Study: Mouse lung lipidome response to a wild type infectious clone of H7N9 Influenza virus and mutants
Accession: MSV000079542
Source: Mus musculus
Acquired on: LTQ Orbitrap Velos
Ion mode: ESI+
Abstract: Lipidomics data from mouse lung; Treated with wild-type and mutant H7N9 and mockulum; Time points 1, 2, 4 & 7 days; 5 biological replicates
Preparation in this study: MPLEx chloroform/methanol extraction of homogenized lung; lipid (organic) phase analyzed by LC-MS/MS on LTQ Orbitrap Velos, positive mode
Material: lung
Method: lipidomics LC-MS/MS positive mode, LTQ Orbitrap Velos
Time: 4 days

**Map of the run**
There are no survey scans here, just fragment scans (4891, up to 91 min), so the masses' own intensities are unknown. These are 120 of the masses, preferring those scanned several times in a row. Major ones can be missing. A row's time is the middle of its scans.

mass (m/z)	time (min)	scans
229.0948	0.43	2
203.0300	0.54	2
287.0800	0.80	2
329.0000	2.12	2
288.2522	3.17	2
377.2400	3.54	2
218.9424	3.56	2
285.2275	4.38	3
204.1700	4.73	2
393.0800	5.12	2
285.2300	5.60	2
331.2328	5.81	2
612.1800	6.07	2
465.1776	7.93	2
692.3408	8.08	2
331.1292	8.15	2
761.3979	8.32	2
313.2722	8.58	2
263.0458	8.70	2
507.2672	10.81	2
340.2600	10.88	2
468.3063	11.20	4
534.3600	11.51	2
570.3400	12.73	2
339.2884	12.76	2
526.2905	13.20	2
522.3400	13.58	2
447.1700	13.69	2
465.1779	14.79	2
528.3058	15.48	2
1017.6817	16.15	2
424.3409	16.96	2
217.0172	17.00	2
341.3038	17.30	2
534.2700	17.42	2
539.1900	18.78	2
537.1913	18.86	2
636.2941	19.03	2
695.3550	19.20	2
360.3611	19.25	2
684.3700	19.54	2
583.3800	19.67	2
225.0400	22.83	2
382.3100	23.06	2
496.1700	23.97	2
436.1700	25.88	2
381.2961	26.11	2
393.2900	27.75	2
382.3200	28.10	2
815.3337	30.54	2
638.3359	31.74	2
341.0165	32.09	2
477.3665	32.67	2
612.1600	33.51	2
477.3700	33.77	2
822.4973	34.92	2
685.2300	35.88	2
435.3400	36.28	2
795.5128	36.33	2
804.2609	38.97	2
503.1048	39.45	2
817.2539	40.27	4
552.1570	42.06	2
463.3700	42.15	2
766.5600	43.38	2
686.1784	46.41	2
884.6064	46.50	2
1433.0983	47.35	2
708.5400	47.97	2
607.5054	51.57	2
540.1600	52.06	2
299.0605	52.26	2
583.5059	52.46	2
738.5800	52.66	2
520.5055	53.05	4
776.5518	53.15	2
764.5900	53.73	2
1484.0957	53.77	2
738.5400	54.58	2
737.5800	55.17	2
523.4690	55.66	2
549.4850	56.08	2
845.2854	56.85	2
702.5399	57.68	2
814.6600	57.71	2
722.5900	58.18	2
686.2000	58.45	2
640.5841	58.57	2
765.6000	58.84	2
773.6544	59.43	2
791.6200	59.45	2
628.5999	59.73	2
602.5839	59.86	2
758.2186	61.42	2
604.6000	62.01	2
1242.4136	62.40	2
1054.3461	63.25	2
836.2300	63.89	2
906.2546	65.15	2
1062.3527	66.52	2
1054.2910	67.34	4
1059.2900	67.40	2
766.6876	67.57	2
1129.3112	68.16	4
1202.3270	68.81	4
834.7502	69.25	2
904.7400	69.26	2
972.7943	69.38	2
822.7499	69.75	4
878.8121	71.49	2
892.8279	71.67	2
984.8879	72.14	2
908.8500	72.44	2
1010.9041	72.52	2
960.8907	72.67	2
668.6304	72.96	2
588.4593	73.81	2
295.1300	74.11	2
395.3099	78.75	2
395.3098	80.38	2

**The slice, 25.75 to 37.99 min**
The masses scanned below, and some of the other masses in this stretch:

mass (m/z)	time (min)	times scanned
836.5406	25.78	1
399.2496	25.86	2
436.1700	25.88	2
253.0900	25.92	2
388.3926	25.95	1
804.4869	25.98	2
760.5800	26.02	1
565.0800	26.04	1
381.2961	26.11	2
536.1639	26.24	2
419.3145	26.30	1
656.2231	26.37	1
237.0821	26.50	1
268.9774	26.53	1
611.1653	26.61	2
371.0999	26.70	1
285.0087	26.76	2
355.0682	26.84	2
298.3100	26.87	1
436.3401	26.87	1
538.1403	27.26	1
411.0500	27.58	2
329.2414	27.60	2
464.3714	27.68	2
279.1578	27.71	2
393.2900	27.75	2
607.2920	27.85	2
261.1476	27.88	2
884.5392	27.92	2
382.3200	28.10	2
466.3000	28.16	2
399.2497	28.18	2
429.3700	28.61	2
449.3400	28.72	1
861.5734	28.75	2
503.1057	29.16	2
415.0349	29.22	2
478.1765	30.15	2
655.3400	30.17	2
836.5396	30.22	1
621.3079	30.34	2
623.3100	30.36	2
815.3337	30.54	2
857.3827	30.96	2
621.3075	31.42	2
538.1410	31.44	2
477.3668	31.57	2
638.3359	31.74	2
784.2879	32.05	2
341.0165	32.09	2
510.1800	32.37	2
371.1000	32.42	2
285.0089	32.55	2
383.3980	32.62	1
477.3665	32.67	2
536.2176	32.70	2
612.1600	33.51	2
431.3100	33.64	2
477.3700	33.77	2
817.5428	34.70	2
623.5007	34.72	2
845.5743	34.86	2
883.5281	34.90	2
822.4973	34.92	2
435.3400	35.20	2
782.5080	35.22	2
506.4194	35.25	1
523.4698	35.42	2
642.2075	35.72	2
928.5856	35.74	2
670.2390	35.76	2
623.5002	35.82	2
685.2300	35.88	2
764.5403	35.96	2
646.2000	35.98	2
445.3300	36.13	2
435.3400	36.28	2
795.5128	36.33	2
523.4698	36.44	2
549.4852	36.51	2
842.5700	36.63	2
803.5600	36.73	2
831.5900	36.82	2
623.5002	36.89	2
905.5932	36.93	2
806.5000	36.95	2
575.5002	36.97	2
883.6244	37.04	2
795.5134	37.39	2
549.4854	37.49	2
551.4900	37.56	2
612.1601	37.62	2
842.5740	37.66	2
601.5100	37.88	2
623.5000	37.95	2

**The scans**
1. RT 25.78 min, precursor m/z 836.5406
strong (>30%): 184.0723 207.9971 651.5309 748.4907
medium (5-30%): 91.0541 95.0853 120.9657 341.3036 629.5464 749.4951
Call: Fragments are those of a phosphatidylserine. Mass fits PS 40:6, C46H78NO10P, as [M+H]+.
Assigned peaks:
91.0541: C7H7+
95.0853: C7H11+
341.3036: C21H41O3+
629.5464: C41H73O4+
748.4907: C42H71NO8P+ (C4H8O2 lost)

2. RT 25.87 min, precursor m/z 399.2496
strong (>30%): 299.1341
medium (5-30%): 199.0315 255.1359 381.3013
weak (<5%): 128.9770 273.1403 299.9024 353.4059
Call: Composition C18H40O7P+; not identified further. This scan alone may not settle the call. Some main peaks are unassigned, so the spectrum may be mixed.

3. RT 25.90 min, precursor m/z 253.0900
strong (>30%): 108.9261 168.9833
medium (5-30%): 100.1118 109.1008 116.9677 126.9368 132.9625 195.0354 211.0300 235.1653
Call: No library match. Formula: undetermined. Low-mass fragments fit 109.1008 C8H13+.

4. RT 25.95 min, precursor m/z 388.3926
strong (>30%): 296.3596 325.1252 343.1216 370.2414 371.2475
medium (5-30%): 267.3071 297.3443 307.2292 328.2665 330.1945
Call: Best ion formula, uncertain: C27H50N+. This scan alone may not settle the call.

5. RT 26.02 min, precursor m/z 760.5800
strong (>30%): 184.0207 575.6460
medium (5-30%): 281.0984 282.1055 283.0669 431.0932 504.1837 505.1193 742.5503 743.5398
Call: Best ion formula, uncertain: C42H83NO8P+.

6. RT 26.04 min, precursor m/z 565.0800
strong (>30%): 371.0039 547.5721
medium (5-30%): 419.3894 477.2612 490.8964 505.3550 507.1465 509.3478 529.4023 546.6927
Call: Best ion formula, uncertain: C16H27N2O16P2+.

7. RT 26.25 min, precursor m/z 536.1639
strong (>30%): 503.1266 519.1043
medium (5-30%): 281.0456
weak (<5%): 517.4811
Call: Likely siloxane background ion. This scan alone may not settle the call. Estimated probability 0.93.

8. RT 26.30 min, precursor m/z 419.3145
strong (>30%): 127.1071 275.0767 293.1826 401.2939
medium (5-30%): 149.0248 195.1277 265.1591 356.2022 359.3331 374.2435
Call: Best ion formula, uncertain: C26H43O4+. This scan alone may not settle the call. Some main peaks are unassigned, so the spectrum may be mixed.

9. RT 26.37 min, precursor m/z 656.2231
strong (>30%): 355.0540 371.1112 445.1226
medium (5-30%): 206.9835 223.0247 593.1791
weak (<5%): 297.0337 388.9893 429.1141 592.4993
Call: Likely siloxane background ion. This scan alone may not settle the call. Estimated probability 0.93.

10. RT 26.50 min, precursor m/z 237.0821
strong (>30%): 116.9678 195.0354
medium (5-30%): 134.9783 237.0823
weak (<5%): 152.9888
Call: Likely inorganic or metal-containing ion. Estimated probability 0.93.

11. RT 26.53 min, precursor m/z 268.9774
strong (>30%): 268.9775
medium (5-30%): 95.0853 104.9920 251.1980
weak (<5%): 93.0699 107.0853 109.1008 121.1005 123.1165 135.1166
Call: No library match. Formula: undetermined.

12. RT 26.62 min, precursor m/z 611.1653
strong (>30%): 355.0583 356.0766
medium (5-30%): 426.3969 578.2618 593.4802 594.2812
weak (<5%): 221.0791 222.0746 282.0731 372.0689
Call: Likely siloxane background ion. This scan alone may not settle the call. Estimated probability 0.93.

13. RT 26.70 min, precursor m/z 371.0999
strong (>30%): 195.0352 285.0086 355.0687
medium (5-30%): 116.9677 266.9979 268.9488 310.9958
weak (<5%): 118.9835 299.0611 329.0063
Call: Likely siloxane background ion. Estimated probability 0.95.

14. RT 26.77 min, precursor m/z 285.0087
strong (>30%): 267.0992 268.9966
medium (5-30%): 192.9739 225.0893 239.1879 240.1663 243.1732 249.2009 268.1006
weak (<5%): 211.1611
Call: Likely inorganic or metal-containing ion. This scan alone may not settle the call. Estimated probability 0.78.

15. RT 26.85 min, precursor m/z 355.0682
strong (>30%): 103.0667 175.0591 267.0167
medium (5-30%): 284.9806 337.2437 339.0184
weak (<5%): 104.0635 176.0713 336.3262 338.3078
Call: Likely siloxane background ion. This scan alone may not settle the call. Estimated probability 0.93.

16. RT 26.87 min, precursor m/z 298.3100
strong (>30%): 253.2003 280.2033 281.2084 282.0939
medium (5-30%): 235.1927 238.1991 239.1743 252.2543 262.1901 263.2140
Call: Best ion formula, uncertain: C19H40NO+. This scan alone may not settle the call. Some main peaks are unassigned, so the spectrum may be mixed.

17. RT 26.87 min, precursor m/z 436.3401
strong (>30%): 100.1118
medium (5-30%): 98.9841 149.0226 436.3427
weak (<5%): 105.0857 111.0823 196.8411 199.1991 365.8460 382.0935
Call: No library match. Tentative formulas, best first: C26H46NO4+, score 0.40. Low-mass fragments fit 100.1118 C6H14N+.

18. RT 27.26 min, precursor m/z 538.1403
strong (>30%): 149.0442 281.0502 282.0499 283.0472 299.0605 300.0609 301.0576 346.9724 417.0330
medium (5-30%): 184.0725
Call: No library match. Formula: undetermined.

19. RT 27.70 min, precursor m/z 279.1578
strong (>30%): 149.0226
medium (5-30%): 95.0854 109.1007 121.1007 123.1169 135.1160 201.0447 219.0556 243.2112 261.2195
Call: Ion C16H23O4+, likely [M+H]+ of C16H22O4; structure open. Estimated probability 0.98.
Assigned peaks:
95.0854: C7H11+ (C9H12O4 lost)
109.1007: C8H13+ (C8H10O4 lost)
121.1007: C9H13+ (C7H10O4 lost)
123.1169: C9H15+ (C7H8O4 lost)
135.1160: C10H15+ (C6H8O4 lost)
149.0226: C8H5O3+ (C8H18O lost)

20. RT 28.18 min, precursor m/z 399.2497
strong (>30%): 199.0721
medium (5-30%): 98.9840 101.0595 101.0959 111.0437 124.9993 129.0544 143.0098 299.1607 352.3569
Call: Formula C18H39O7P, ion [M+H]+. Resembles Tri(butoxyethyl)phosphate (CCCCOCCOP(=O)(OCCOCCCC)OCCOCCCC) but not peak for peak; possibly an isomer.
Assigned peaks:
98.9840: H4O4P+
101.0959: C6H13O+
124.9993: C2H6O4P+
143.0098: C2H8O5P+
199.0721: C6H16O5P+
299.1607: C12H28O6P+ (C6H12O lost)

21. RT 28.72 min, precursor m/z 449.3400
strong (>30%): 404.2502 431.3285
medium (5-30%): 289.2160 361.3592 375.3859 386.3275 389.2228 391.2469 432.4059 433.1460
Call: Best ion formula, uncertain: C31H45O2+.

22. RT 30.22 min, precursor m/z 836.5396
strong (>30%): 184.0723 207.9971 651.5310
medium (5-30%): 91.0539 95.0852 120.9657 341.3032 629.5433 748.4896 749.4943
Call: [M+H]+ of PS 40:6, C46H78NO10P (rule-based lipid annotation). Only the total of carbons and double bonds is known.
Assigned peaks:
91.0539: C7H7+
95.0852: C7H11+
341.3032: C21H41O3+
748.4896: C42H71NO8P+ (C4H8O2 lost)

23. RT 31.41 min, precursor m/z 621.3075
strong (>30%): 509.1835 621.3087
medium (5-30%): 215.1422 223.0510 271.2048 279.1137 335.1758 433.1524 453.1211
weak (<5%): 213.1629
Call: Ion C33H51O7P2+, likely [M+H]+ of C33H50O7P2; structure open. Estimated probability 0.96.
Assigned peaks:
213.1629: C16H21+
215.1422: C15H19O+
223.0510: C11H12O3P+
271.2048: C19H27O+
279.1137: C15H20O3P+
335.1758: C19H28O3P+
433.1524: C19H31O7P2+ (C14H20 lost)
453.1211: C21H27O7P2+ (C12H24 lost)
509.1835: C25H35O7P2+ (C8H16 lost)
621.3087: precursor

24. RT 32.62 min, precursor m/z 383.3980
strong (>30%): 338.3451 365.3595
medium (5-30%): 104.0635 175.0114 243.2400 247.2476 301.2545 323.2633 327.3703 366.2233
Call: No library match. Formula: undetermined.

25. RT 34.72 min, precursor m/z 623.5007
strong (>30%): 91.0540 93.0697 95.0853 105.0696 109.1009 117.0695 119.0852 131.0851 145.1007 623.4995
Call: Ion C41H67O4+, likely [M+H-H2O]+ of C41H68O5; structure open. Estimated probability 0.96.
Assigned peaks:
91.0540: C7H7+
93.0697: C7H9+
95.0853: C7H11+
105.0696: C8H9+
109.1009: C8H13+
117.0695: C9H9+
119.0852: C9H11+
131.0851: C10H11+
145.1007: C11H13+
623.4995: precursor

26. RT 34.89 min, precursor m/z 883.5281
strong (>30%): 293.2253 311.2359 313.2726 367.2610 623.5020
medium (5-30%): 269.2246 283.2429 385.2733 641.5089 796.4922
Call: [M+H]+ of PI 38:6, C47H79O13P. Estimated probability 0.93.
Assigned peaks:
269.2246: C20H29+
293.2253: C22H29+
311.2359: C22H31O+
313.2726: C19H37O3+
385.2733: C25H37O3+
623.5020: C41H67O4+

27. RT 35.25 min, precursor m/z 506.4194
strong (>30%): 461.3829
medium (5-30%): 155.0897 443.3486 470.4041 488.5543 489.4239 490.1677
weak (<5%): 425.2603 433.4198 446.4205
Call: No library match. Tentative formulas, best first: C31H56NO4+, score 0.23.

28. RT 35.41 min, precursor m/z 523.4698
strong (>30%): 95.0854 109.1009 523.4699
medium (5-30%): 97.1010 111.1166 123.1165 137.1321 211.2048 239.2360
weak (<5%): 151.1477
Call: Composition C33H63O4+; not identified further. Estimated probability 0.96. Class: Glycerolipids.
Assigned peaks:
95.0854: C7H11+
97.1010: C7H13+
109.1009: C8H13+
111.1166: C8H15+
123.1165: C9H15+
137.1321: C10H17+
151.1477: C11H19+
211.2048: C14H27O+
239.2360: C16H31O+
523.4699: precursor

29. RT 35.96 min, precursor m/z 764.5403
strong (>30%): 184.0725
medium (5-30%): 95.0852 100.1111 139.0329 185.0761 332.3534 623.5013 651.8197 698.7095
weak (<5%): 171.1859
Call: [M+H]+ of PS 34:0, C40H78NO10P. Estimated probability 0.94.
Assigned peaks:
95.0852: C7H11+
100.1111: C6H14N+
184.0725: C5H15NO4P+

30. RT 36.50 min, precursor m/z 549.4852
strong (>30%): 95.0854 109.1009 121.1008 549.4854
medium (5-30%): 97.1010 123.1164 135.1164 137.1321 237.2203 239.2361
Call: Ion C35H65O4+, likely [M+H-H2O]+ of C35H66O5; structure open. Estimated probability 0.92.
Assigned peaks:
95.0854: C7H11+
97.1010: C7H13+
109.1009: C8H13+
121.1008: C9H13+
123.1164: C9H15+
135.1164: C10H15+
137.1321: C10H17+
237.2203: C16H29O+
239.2361: C16H31O+
549.4854: precursor

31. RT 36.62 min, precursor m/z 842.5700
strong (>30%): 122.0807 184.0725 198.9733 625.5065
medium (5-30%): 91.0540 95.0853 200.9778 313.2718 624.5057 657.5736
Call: The ion is best explained as C49H81NO8P+.
Assigned peaks:
91.0540: C7H7+
95.0853: C7H11+
122.0807: C4H12NO3+
184.0725: C5H15NO4P+
313.2718: C19H37O3+

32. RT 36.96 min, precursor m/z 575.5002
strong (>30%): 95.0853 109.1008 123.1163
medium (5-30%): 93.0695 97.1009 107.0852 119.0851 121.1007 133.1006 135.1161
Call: Composition C37H67O4+; not identified further. Estimated probability 0.99.
Assigned peaks:
93.0695: C7H9+
95.0853: C7H11+
97.1009: C7H13+
107.0852: C8H11+
109.1008: C8H13+
119.0851: C9H11+
121.1007: C9H13+
123.1163: C9H15+
133.1006: C10H13+
135.1161: C10H15+

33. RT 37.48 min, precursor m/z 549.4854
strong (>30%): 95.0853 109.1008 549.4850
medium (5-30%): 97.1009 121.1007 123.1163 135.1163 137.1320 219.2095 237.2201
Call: Composition C35H65O4+; not identified further. Estimated probability 0.99.
Assigned peaks:
95.0853: C7H11+
97.1009: C7H13+
109.1008: C8H13+
121.1007: C9H13+
123.1163: C9H15+
135.1163: C10H15+
137.1320: C10H17+
219.2095: C16H27+
237.2201: C16H29O+
549.4850: precursor

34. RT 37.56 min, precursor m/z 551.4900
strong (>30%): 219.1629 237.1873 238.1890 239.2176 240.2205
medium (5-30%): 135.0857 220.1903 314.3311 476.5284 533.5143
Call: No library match. Formula: undetermined.

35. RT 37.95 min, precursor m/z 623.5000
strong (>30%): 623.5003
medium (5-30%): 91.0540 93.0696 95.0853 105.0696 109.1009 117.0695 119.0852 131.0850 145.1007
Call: Ion C41H67O4+, likely [M+H-H2O]+ of C41H68O5; structure open. Estimated probability 0.96.
Assigned peaks:
91.0540: C7H7+
93.0696: C7H9+
95.0853: C7H11+
105.0696: C8H9+
109.1009: C8H13+
117.0695: C9H9+
119.0852: C9H11+
131.0850: C10H11+
145.1007: C11H13+
623.5003: precursor

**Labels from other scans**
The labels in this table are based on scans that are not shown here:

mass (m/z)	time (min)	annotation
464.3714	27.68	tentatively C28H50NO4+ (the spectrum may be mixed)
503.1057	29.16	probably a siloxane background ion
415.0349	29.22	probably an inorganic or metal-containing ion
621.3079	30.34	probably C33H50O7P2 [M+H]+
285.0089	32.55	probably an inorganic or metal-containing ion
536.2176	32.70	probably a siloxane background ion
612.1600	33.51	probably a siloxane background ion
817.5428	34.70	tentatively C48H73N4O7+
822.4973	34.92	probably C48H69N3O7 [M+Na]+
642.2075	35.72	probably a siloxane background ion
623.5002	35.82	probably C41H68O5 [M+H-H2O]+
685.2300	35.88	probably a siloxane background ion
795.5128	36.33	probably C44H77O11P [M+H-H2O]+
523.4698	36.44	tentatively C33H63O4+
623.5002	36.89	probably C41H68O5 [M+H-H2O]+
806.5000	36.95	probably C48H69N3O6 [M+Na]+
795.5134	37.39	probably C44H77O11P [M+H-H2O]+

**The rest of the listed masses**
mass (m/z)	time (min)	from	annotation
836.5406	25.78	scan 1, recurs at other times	PS 40:6, C46H78NO10P [M+H]+ (perhaps background, or a peak's tail)
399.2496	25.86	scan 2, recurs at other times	probably C18H40O7P+ (the spectrum may be mixed) (perhaps background, or a peak's tail)
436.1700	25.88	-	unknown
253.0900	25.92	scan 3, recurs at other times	unknown (perhaps background, or a peak's tail)
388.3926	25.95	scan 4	tentatively C27H50N+
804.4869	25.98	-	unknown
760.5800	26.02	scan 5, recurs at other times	tentatively C42H83NO8P+ (perhaps background, or a peak's tail)
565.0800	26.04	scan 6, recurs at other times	tentatively C16H27N2O16P2+ (perhaps background, or a peak's tail)
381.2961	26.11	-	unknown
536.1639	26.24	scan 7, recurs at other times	probably a siloxane background ion (perhaps background, or a peak's tail)
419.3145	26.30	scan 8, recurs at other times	tentatively C26H43O4+ (the spectrum may be mixed) (perhaps background, or a peak's tail)
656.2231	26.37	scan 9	probably a siloxane background ion
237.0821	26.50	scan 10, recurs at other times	probably an inorganic or metal-containing ion (perhaps background, or a peak's tail)
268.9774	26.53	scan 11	unknown
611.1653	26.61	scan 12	probably a siloxane background ion
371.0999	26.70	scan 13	probably a siloxane background ion
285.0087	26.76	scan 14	probably an inorganic or metal-containing ion
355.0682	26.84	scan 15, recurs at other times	probably a siloxane background ion (perhaps background, or a peak's tail)
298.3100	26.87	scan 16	tentatively C19H40NO+ (the spectrum may be mixed)
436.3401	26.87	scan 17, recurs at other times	unknown (perhaps background, or a peak's tail)
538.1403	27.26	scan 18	unknown
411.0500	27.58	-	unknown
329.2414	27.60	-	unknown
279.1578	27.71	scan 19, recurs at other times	probably C16H22O4 [M+H]+ (perhaps background, or a peak's tail)
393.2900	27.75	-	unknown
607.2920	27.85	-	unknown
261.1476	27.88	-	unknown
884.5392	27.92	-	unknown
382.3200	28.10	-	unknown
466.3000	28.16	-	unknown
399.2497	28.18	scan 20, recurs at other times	tentatively Tri(butoxyethyl)phosphate or an isomer, C18H39O7P [M+H]+, usually a lab contaminant (perhaps background, or a peak's tail)
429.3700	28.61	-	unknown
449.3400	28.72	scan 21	tentatively C31H45O2+
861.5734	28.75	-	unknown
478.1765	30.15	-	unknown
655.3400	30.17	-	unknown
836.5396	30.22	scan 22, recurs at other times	PS 40:6, C46H78NO10P [M+H]+ (perhaps background, or a peak's tail)
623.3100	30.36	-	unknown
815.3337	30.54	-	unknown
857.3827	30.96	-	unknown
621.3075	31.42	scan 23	probably C33H50O7P2 [M+H]+
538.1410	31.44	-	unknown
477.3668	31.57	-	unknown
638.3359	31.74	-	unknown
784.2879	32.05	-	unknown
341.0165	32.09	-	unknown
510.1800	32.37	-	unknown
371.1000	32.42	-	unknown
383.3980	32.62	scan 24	unknown
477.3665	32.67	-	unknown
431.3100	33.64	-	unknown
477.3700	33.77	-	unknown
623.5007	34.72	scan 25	probably C41H68O5 [M+H-H2O]+
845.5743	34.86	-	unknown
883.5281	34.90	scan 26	PI 38:6, C47H79O13P [M+H]+
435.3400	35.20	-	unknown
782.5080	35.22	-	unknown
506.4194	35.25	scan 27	unknown
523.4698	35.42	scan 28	C33H63O4+
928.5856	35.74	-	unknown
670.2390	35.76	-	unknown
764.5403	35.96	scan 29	PS 34:0, C40H78NO10P [M+H]+
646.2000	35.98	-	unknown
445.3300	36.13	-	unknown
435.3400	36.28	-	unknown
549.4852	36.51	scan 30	probably C35H66O5 [M+H-H2O]+
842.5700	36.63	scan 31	C49H81NO8P+
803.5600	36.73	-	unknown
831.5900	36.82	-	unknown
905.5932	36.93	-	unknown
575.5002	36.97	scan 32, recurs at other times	C37H67O4+ (perhaps background, or a peak's tail)
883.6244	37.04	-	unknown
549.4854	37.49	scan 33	C35H65O4+
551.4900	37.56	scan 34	unknown
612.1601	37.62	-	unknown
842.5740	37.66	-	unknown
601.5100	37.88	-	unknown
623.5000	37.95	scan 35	probably C41H68O5 [M+H-H2O]+